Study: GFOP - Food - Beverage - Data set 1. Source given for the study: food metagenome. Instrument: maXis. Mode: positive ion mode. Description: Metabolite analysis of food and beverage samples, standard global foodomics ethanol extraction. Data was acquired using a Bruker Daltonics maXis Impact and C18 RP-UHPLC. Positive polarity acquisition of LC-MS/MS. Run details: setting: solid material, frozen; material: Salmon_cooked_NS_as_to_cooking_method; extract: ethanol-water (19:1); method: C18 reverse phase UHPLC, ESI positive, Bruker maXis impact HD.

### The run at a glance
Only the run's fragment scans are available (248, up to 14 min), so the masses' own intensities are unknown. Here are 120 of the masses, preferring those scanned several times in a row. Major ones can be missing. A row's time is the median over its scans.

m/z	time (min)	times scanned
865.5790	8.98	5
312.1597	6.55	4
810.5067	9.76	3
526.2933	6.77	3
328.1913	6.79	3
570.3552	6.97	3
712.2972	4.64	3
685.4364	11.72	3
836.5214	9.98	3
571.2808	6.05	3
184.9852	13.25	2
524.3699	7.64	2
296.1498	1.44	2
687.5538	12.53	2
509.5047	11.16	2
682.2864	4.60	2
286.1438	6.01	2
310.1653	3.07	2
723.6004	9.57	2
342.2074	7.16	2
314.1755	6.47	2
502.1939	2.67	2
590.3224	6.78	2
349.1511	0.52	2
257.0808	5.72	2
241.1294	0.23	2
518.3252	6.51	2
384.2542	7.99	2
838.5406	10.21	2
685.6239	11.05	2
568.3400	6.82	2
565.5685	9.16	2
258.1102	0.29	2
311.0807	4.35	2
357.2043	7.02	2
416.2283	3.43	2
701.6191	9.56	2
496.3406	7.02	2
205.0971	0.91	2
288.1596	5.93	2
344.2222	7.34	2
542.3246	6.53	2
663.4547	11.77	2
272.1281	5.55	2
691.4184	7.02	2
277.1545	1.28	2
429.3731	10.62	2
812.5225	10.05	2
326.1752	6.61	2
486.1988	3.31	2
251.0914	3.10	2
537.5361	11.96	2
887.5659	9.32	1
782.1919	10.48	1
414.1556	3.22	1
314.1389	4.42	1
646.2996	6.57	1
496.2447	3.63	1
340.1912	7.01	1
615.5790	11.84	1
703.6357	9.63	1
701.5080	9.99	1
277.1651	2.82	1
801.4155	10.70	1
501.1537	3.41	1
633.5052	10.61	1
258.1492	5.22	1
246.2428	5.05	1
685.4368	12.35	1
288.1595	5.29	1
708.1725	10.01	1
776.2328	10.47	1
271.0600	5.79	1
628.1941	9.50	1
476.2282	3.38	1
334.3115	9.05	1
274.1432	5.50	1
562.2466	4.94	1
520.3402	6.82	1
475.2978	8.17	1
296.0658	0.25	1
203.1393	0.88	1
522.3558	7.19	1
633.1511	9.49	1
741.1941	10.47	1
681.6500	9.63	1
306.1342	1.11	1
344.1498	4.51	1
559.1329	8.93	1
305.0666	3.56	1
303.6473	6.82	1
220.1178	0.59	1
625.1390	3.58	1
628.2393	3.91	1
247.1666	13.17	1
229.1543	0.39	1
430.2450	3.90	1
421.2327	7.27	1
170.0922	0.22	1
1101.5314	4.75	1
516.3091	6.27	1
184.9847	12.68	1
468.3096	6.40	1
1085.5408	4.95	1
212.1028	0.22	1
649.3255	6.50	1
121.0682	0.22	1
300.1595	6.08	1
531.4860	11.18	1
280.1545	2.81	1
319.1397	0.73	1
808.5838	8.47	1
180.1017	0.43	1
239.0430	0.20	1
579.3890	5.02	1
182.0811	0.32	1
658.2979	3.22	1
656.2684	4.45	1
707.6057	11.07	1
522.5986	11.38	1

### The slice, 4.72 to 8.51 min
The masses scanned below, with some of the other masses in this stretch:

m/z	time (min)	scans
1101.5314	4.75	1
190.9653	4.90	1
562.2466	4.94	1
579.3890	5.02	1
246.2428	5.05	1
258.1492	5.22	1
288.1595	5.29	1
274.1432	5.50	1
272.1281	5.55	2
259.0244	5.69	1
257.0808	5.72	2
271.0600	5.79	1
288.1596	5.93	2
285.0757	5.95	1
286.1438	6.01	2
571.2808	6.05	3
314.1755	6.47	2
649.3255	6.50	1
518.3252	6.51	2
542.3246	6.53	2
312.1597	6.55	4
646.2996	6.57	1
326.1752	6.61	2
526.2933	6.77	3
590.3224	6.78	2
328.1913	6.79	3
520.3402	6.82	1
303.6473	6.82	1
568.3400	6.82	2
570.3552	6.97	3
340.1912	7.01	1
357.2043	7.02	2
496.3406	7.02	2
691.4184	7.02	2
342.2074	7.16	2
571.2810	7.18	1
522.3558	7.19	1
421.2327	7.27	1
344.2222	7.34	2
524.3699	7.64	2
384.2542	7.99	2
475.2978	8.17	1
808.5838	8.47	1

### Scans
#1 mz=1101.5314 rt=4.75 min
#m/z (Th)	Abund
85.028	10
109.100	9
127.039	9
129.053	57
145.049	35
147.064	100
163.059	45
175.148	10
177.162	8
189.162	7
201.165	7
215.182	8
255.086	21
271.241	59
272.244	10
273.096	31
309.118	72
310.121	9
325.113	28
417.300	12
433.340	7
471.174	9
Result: Likely formula C50H84O26 ([M+H]+, ion C50H85O26+). Confidence 0.98. Likely class: Prenol lipids.
Possible structures for C50H84O26 [M+H]+ (probability): C=CC(C)(CCC=C(C)CCC=C(C)CCC=C(C)COC1OC(COC2OC(C)C(O)C(O)C2O)C(O)C(O)C1OC1OC(CO)C(O)C(O)C1O)OC1OC(CO)C(O)C(O)C1OC1OC(CO)C(O)C(O)C1O (20%); Capsianoside III, C=CC(C)(CCC=C(C)CCC=C(C)CCC=C(C)COC1OC(CO)C(O)C(O)C1OC1OC(COC2OC(C)C(O)C(O)C2O)C(O)C(O)C1O)OC1OC(CO)C(O)C(O)C1OC1OC(CO)C(O)C(O)C1O (17%); C=CC(C)(CCC=C(C)CCC=C(C)CCC=C(C)COC1OC(COC2OC(C)C(O)C(O)C2O)C(O)C(O)C1OC1OC(CO)C(O)C(O)C1O)OC1OC(CO)C(OC2OC(CO)C(O)C(O)C2O)C(O)C1O (5%); C=CC(C)(CCC=C(C)CCC=C(C)C(O)CC=C(C)COC1OC(COC2OC(C)C(O)C(O)C2O)C(OC2OC(C)C(O)C(O)C2O)C(O)C1O)OC1OC(CO)C(O)C(O)C1OC1OC(CO)C(O)C(O)C1O (4%); not listed (54%)
Peak formulas, by exact mass: 85.028 C4H5O2+; 109.100 C8H13+; 127.039 C6H7O3+; 145.049 C6H9O4+; 147.064 C6H11O4+; 163.059 C6H11O5+; 175.148 C13H19+; 255.086 C12H15O6+; 271.241 C20H31+; 273.096 C12H17O7+; 309.118 C12H21O9+; 325.113 C12H21O10+; 417.300 C26H41O4+; 471.174 C36H23O+

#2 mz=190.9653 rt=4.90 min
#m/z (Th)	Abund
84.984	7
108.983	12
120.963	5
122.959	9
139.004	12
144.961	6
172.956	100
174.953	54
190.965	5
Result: Likely formula C7H4Cl2O2 ([M+H]+, ion C7H5Cl2O2+).

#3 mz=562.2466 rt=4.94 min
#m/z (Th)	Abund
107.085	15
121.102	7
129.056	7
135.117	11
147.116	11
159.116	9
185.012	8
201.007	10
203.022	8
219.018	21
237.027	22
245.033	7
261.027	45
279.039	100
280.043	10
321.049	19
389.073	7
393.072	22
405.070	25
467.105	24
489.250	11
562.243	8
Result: By mass alone: 159.116 C12H15+, 135.117 C10H15+.

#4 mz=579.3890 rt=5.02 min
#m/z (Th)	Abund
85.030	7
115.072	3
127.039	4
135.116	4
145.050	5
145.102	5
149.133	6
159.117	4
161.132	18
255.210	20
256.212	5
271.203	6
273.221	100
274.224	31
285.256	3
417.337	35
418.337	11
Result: [M+H]+ of C33H54O8; probably Timosaponin a1, CC1CCC2(OC1)OC1CC3C4CCC5CC(OC6OC(CO)C(O)C(O)C6O)CCC5(C)C4CCC3(C)C1C2C or a near isomer. Confidence 0.71.
Possible structures (probability): Timosaponin a1, CC1CCC2(OC1)OC1CC3C4CCC5CC(OC6OC(CO)C(O)C(O)C6O)CCC5(C)C4CCC3(C)C1C2C as [M+H]+ (20%); Asparagoside B, CC(CCC1(O)OC2CC3C4CCC5CC(O)CCC5(C)C4CCC3(C)C2C1C)COC1OC(CO)C(O)C(O)C1O as [M+H-H2O]+ (7%); not listed (73%)
Peak formulas, by exact mass: 145.050 C6H9O4+; 145.102 C11H13+; 149.133 C11H17+; 161.132 C12H17+; 255.210 C19H27+; 273.221 C19H29O+; 417.337 C27H45O3+

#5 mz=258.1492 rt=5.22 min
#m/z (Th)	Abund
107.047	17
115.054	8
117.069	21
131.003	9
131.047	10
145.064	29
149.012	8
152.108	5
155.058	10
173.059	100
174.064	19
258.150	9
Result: Ion formula probably C16H20NO2+. This scan alone may not settle the call. Confidence 0.86.
Peak formulas, by exact mass: 115.054 C9H7+; 117.069 C9H9+; 145.064 C10H9O+; 173.059 C11H9O2+; 258.150 precursor

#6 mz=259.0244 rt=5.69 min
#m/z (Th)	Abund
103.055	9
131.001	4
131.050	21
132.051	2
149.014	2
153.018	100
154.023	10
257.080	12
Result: Reads as metal adduct ion. This scan alone may not settle the call. Confidence 0.61.

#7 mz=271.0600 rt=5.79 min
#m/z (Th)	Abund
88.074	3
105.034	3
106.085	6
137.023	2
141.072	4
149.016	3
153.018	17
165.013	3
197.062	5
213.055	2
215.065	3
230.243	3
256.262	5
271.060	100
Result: Ion formula C15H11O5+; adduct and structure open. This scan alone may not settle the call.

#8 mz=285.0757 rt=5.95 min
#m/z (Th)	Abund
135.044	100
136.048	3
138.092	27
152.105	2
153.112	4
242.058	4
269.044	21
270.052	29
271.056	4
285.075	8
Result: Likely formula C16H12O5 ([M+H]+, ion C16H13O5+). Confidence 0.80.
Peak formulas, by exact mass: 135.044 C8H7O2+; 269.044 C15H9O5+; 270.052 C15H10O5+•; 285.075 precursor

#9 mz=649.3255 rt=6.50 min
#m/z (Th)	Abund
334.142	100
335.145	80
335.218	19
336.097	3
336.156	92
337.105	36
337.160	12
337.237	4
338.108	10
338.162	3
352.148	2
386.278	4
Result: Ion formula probably C38H46N2NaO6+. Confidence 0.83.
Peak formulas, by exact mass: 334.142 C19H21NNaO3+; 335.145 C16H24NaO6+; 336.156 C19H23NNaO3+; 337.105 C18H18NaO5+

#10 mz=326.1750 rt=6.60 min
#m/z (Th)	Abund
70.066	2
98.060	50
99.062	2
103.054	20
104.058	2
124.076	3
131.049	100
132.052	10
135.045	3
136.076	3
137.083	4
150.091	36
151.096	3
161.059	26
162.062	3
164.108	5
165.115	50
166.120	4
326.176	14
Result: Likely O=C(C=CC=CCCC=Cc1ccc2c(c1)OCO2)N1CCCC1 (C20H23NO3, [M+H]+). Confidence 0.70. Likely class: Benzodioxoles.
Possible structures for C20H23NO3 [M+H]+ (probability): O=C(C=CC=CCCC=Cc1ccc2c(c1)OCO2)N1CCCC1 (70%); not listed (30%)
Peak formulas, by exact mass: 98.060 C5H8NO+ (*C(=O)N1CCCC1); 103.054 C8H7+; 131.049 C9H7O+; 150.091 C9H12NO+ (*C=CC=CC(=O)N1CCCC1); 161.059 C10H9O2+ (*CC=Cc1ccc2c(c1)OCO2); 164.108 C10H14NO+ (*CC=CC=CC(=O)N1CCCC1); 165.115 C10H15NO+•; 326.176 precursor

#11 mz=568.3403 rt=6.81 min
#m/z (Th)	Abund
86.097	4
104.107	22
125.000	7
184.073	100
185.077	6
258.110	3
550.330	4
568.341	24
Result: LPC 22:6, C30H50NO7P, [M+H]+; lysophosphatidylcholine by its class-specific fragments.
Peak formulas, by exact mass: 104.107 C5H14NO+; 125.000 C2H6O4P+; 184.073 C5H15NO4P+; 550.330 C30H49NO6P+; 568.341 precursor

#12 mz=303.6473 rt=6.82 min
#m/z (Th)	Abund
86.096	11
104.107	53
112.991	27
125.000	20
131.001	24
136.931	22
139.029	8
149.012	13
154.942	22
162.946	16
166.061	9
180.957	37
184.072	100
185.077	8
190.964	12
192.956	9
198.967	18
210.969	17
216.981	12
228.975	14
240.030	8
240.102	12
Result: By mass alone: 86.096 C5H12N+.

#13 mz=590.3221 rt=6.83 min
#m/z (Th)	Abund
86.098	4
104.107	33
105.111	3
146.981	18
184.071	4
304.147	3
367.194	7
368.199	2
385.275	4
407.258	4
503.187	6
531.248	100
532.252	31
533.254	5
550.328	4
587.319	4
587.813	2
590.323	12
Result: Comes out with scan 11, and the two masses fit one molecule, C30H50NO7P, as [M+H]+ there and [M+Na]+ here. A weak lead: LPC 22:6, C30H50NO7P, [M+Na]+. Confidence 0.62.
Peak formulas, by exact mass: 104.107 C5H14NO+; 146.981 C2H5NaO4P+; 531.248 C27H41NaO7P+; 550.328 C30H49NO6P+

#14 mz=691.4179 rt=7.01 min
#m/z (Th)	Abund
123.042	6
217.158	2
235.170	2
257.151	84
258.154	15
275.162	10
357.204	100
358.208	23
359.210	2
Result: Ion formula probably C40H60NaO8+. Confidence 0.82. Likely class: Prenol lipids.
Peak formulas, by exact mass: 123.042 C5H8NaO2+; 257.151 C15H22NaO2+; 275.162 C15H24NaO3+; 357.204 C20H30NaO4+

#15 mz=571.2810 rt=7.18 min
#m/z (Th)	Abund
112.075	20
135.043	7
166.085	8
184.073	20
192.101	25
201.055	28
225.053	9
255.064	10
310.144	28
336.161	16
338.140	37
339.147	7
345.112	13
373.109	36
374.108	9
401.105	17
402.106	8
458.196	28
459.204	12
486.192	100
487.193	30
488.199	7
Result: [M+H]+ of C34H38N2O6; a weak lead is O=C(C1C=CC(c2ccc3c(c2)OCO3)C(C=Cc2ccc3c(c2)OCO3)C1C(=O)N1CCCCC1)N1CCCCC1 or something close to it. Confidence 0.51. Likely class: Benzodioxoles.
Possible structures for C34H38N2O6 [M+H]+ (probability): O=C(C1C=CC(c2ccc3c(c2)OCO3)C(C=Cc2ccc3c(c2)OCO3)C1C(=O)N1CCCCC1)N1CCCCC1 (29%); O=C(C1C=CC(c2ccc3c(c2)OCO3)C(C(=O)N2CCCCC2)C1C=Cc1ccc2c(c1)OCO2)N1CCCCC1 (13%); Pipercyclobutanamide A(rel), O=C(C=CC1C(C=Cc2ccc3c(c2)OCO3)C(C(=O)N2CCCCC2)C1c1ccc2c(c1)OCO2)N1CCCCC1 (5%); O=C(C=CC1C(c2ccc3c(c2)OCO3)C=CC(C(=O)N2CCCCC2)C1c1ccc2c(c1)OCO2)N1CCCCC1 (5%); O=C(C1C(C=Cc2ccc3c(c2)OCO3)C(C=Cc2ccc3c(c2)OCO3)C1C(=O)N1CCCCC1)N1CCCCC1 (3%); not listed (45%)
Peak formulas, by exact mass: 112.075 C6H10NO+; 135.043 C8H7O2+; 192.101 C11H14NO2+; 201.055 C12H9O3+; 255.064 C15H11O4+; 310.144 C19H20NO3+; 336.161 C24H20N2+•; 338.140 C23H18N2O+•; 339.147 C23H19N2O+; 345.112 C22H17O4+; 458.196 C28H28NO5+; 459.204 C28H29NO5+•; 486.192 C29H28NO6+

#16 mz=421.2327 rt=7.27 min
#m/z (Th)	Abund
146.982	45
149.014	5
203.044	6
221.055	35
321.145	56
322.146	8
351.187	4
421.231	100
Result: Likely formula C18H39O7P ([M+Na]+, ion C18H39NaO7P+). Confidence 0.99. Likely class: Organic phosphoric acids and derivatives.
Possible structures for C18H39O7P [M+Na]+ (probability): Tri(butoxyethyl)phosphate, CCCCOCCOP(=O)(OCCOCCCC)OCCOCCCC (17%); not listed (83%)
Peak formulas, by exact mass: 146.982 C2H5NaO4P+; 203.044 C6H13NaO4P+; 221.055 C6H15NaO5P+; 421.231 precursor

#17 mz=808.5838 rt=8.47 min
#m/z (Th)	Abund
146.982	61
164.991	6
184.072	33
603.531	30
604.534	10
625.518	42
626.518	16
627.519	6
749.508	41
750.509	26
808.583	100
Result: Likely formula C44H84NO8P ([M+Na]+, ion C44H84NNaO8P+). Confidence 0.70. Likely class: Glycerophospholipids.
Peak formulas, by exact mass: 146.982 C2H5NaO4P+; 164.991 C2H7NaO5P+; 749.508 C41H75NaO8P+; 808.583 precursor

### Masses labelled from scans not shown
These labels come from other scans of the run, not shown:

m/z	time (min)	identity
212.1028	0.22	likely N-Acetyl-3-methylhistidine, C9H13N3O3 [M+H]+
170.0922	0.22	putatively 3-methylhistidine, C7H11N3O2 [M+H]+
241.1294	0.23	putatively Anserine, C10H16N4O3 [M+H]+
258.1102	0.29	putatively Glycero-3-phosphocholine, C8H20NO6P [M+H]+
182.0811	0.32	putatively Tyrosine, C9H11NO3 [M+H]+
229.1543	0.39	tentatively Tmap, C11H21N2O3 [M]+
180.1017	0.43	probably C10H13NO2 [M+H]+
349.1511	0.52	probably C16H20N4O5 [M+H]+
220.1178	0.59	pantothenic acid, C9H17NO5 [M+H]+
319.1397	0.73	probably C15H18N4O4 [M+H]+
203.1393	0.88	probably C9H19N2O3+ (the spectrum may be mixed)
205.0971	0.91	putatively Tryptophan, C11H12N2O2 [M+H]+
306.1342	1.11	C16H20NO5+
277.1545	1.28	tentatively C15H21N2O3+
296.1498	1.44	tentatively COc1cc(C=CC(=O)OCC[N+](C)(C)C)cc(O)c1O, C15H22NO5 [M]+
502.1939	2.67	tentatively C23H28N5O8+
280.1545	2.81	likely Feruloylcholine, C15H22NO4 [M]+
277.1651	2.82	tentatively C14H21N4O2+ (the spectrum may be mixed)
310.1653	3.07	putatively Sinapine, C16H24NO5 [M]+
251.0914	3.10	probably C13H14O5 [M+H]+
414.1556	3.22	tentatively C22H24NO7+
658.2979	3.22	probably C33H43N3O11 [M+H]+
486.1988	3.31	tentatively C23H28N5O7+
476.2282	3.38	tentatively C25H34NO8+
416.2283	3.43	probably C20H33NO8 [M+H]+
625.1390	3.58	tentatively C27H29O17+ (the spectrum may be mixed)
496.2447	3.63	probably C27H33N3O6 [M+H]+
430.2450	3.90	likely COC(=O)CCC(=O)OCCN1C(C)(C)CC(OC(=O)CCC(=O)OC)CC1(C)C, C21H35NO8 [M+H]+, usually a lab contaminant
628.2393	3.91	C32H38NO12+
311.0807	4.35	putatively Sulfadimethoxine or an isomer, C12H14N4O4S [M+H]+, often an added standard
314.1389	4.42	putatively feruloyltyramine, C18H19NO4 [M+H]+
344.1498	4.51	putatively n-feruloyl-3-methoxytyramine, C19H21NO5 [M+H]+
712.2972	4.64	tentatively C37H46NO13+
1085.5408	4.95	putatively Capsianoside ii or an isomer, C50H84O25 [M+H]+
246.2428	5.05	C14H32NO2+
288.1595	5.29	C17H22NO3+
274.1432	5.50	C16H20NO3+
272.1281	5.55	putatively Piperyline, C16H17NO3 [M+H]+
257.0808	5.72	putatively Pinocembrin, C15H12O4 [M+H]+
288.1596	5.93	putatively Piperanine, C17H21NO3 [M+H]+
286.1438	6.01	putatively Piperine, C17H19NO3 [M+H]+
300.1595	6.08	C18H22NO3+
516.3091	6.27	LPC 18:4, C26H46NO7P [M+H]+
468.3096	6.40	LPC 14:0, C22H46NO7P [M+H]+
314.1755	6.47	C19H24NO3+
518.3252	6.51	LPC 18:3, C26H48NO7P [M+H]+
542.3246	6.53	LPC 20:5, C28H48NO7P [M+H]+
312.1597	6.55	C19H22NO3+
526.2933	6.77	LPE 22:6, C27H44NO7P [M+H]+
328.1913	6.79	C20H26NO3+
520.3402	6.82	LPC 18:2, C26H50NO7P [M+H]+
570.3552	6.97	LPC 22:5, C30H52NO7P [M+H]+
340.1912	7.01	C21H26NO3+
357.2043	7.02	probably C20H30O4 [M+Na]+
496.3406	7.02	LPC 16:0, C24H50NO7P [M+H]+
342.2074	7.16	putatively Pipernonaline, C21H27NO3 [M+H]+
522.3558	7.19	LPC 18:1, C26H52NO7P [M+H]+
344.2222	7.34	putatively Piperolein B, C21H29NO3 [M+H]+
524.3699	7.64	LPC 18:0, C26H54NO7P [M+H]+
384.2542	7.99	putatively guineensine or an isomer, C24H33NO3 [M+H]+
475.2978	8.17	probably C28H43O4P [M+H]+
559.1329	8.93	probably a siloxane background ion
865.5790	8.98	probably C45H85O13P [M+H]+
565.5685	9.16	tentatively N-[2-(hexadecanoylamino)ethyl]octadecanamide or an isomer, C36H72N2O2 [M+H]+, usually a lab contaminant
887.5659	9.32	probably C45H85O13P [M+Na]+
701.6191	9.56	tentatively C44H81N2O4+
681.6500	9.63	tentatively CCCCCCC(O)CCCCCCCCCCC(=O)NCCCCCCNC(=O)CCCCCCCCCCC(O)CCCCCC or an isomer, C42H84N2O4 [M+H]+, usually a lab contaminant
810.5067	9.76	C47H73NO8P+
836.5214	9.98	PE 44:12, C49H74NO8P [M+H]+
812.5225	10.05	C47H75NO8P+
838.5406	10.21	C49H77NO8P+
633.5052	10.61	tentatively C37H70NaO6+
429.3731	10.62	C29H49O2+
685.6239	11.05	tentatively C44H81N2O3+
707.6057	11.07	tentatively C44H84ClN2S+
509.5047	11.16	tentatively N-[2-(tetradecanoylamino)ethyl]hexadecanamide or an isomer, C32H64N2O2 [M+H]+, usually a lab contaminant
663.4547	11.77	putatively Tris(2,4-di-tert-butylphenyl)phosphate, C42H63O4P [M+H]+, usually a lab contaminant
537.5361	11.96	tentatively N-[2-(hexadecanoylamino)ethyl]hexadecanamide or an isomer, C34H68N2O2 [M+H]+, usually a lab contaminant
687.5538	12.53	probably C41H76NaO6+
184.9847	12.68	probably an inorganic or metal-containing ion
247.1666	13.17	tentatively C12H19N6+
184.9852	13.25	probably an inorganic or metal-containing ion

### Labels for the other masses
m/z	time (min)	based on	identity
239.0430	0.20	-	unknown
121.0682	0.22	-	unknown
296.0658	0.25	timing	probably [M+K]+ of the molecule that gives 258.1102 (putatively Glycero-3-phosphocholine)
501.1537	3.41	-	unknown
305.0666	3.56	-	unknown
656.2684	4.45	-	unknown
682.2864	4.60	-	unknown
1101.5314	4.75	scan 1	probably C50H84O26 [M+H]+
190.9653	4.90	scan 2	probably C7H4Cl2O2 [M+H]+
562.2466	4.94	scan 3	unknown
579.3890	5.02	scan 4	likely Timosaponin a1 or an isomer, C33H54O8 [M+H]+
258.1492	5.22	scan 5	tentatively C16H20NO2+
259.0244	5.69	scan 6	probably a metal adduct ion
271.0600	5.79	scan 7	probably C15H11O5+
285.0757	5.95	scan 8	probably C16H12O5 [M+H]+
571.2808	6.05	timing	probably [2M+H]+ of the molecule that gives 286.1438 (putatively Piperine)
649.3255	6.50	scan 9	tentatively C38H46N2NaO6+
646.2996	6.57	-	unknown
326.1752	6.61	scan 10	likely O=C(C=CC=CCCC=Cc1ccc2c(c1)OCO2)N1CCCC1, C20H23NO3 [M+H]+
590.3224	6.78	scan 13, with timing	probably [M+Na]+ of the molecule that gives 568.3400 (LPC 22:6)
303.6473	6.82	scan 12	unknown
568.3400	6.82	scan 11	LPC 22:6, C30H50NO7P [M+H]+
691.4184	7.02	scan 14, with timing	probably [2M+Na]+ of the molecule that gives 357.2043 (C20H30O4)
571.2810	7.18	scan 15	tentatively O=C(C1C=CC(c2ccc3c(c2)OCO3)C(C=Cc2ccc3c(c2)OCO3)C1C(=O)N1CCCCC1)N1CCCCC1 or an isomer, C34H38N2O6 [M+H]+
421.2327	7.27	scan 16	probably C18H39O7P [M+Na]+
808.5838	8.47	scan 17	probably C44H84NO8P [M+Na]+
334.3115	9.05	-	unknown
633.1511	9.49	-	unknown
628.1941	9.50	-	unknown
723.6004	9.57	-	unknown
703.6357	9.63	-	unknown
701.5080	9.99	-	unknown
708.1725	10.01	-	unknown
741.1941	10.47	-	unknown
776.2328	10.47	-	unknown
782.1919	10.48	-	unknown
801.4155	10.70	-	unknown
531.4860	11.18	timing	probably [M+Na]+ of the molecule that gives 509.5047 (C32H64N2O2), usually a lab contaminant
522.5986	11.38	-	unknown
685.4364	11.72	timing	probably [M+Na]+ of the molecule that gives 663.4547 (putatively Tris(2,4-di-tert-butylphenyl)phosphate), usually a lab contaminant
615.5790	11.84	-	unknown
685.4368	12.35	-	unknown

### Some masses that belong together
- At 0.29 min, 2 masses probably come from one molecule, putatively Glycero-3-phosphocholine (C8H20NO6P): 258.1102 [M+H]+ and 296.0658 [M+K]+.
- At 6.01 min, 2 masses probably come from one molecule, putatively Piperine (C17H19NO3): 286.1438 [M+H]+ and 571.2808 [2M+H]+.
- At 6.82 min, 2 masses probably come from one molecule, LPC 22:6 (C30H50NO7P): 568.3400 [M+H]+ and 590.3224 [M+Na]+.
- At 7.02 min, 2 masses probably come from one molecule, C20H30O4: 357.2043 [M+Na]+ and 691.4184 [2M+Na]+.
- At 11.16 min, 2 masses probably come from one molecule, tentatively N-[2-(tetradecanoylamino)ethyl]hexadecanamide or an isomer (C32H64N2O2), usually a lab contaminant: 509.5047 [M+H]+ and 531.4860 [M+Na]+.
- At 11.77 min, 2 masses probably come from one molecule, putatively Tris(2,4-di-tert-butylphenyl)phosphate (C42H63O4P), usually a lab contaminant: 663.4547 [M+H]+ and 685.4364 [M+Na]+.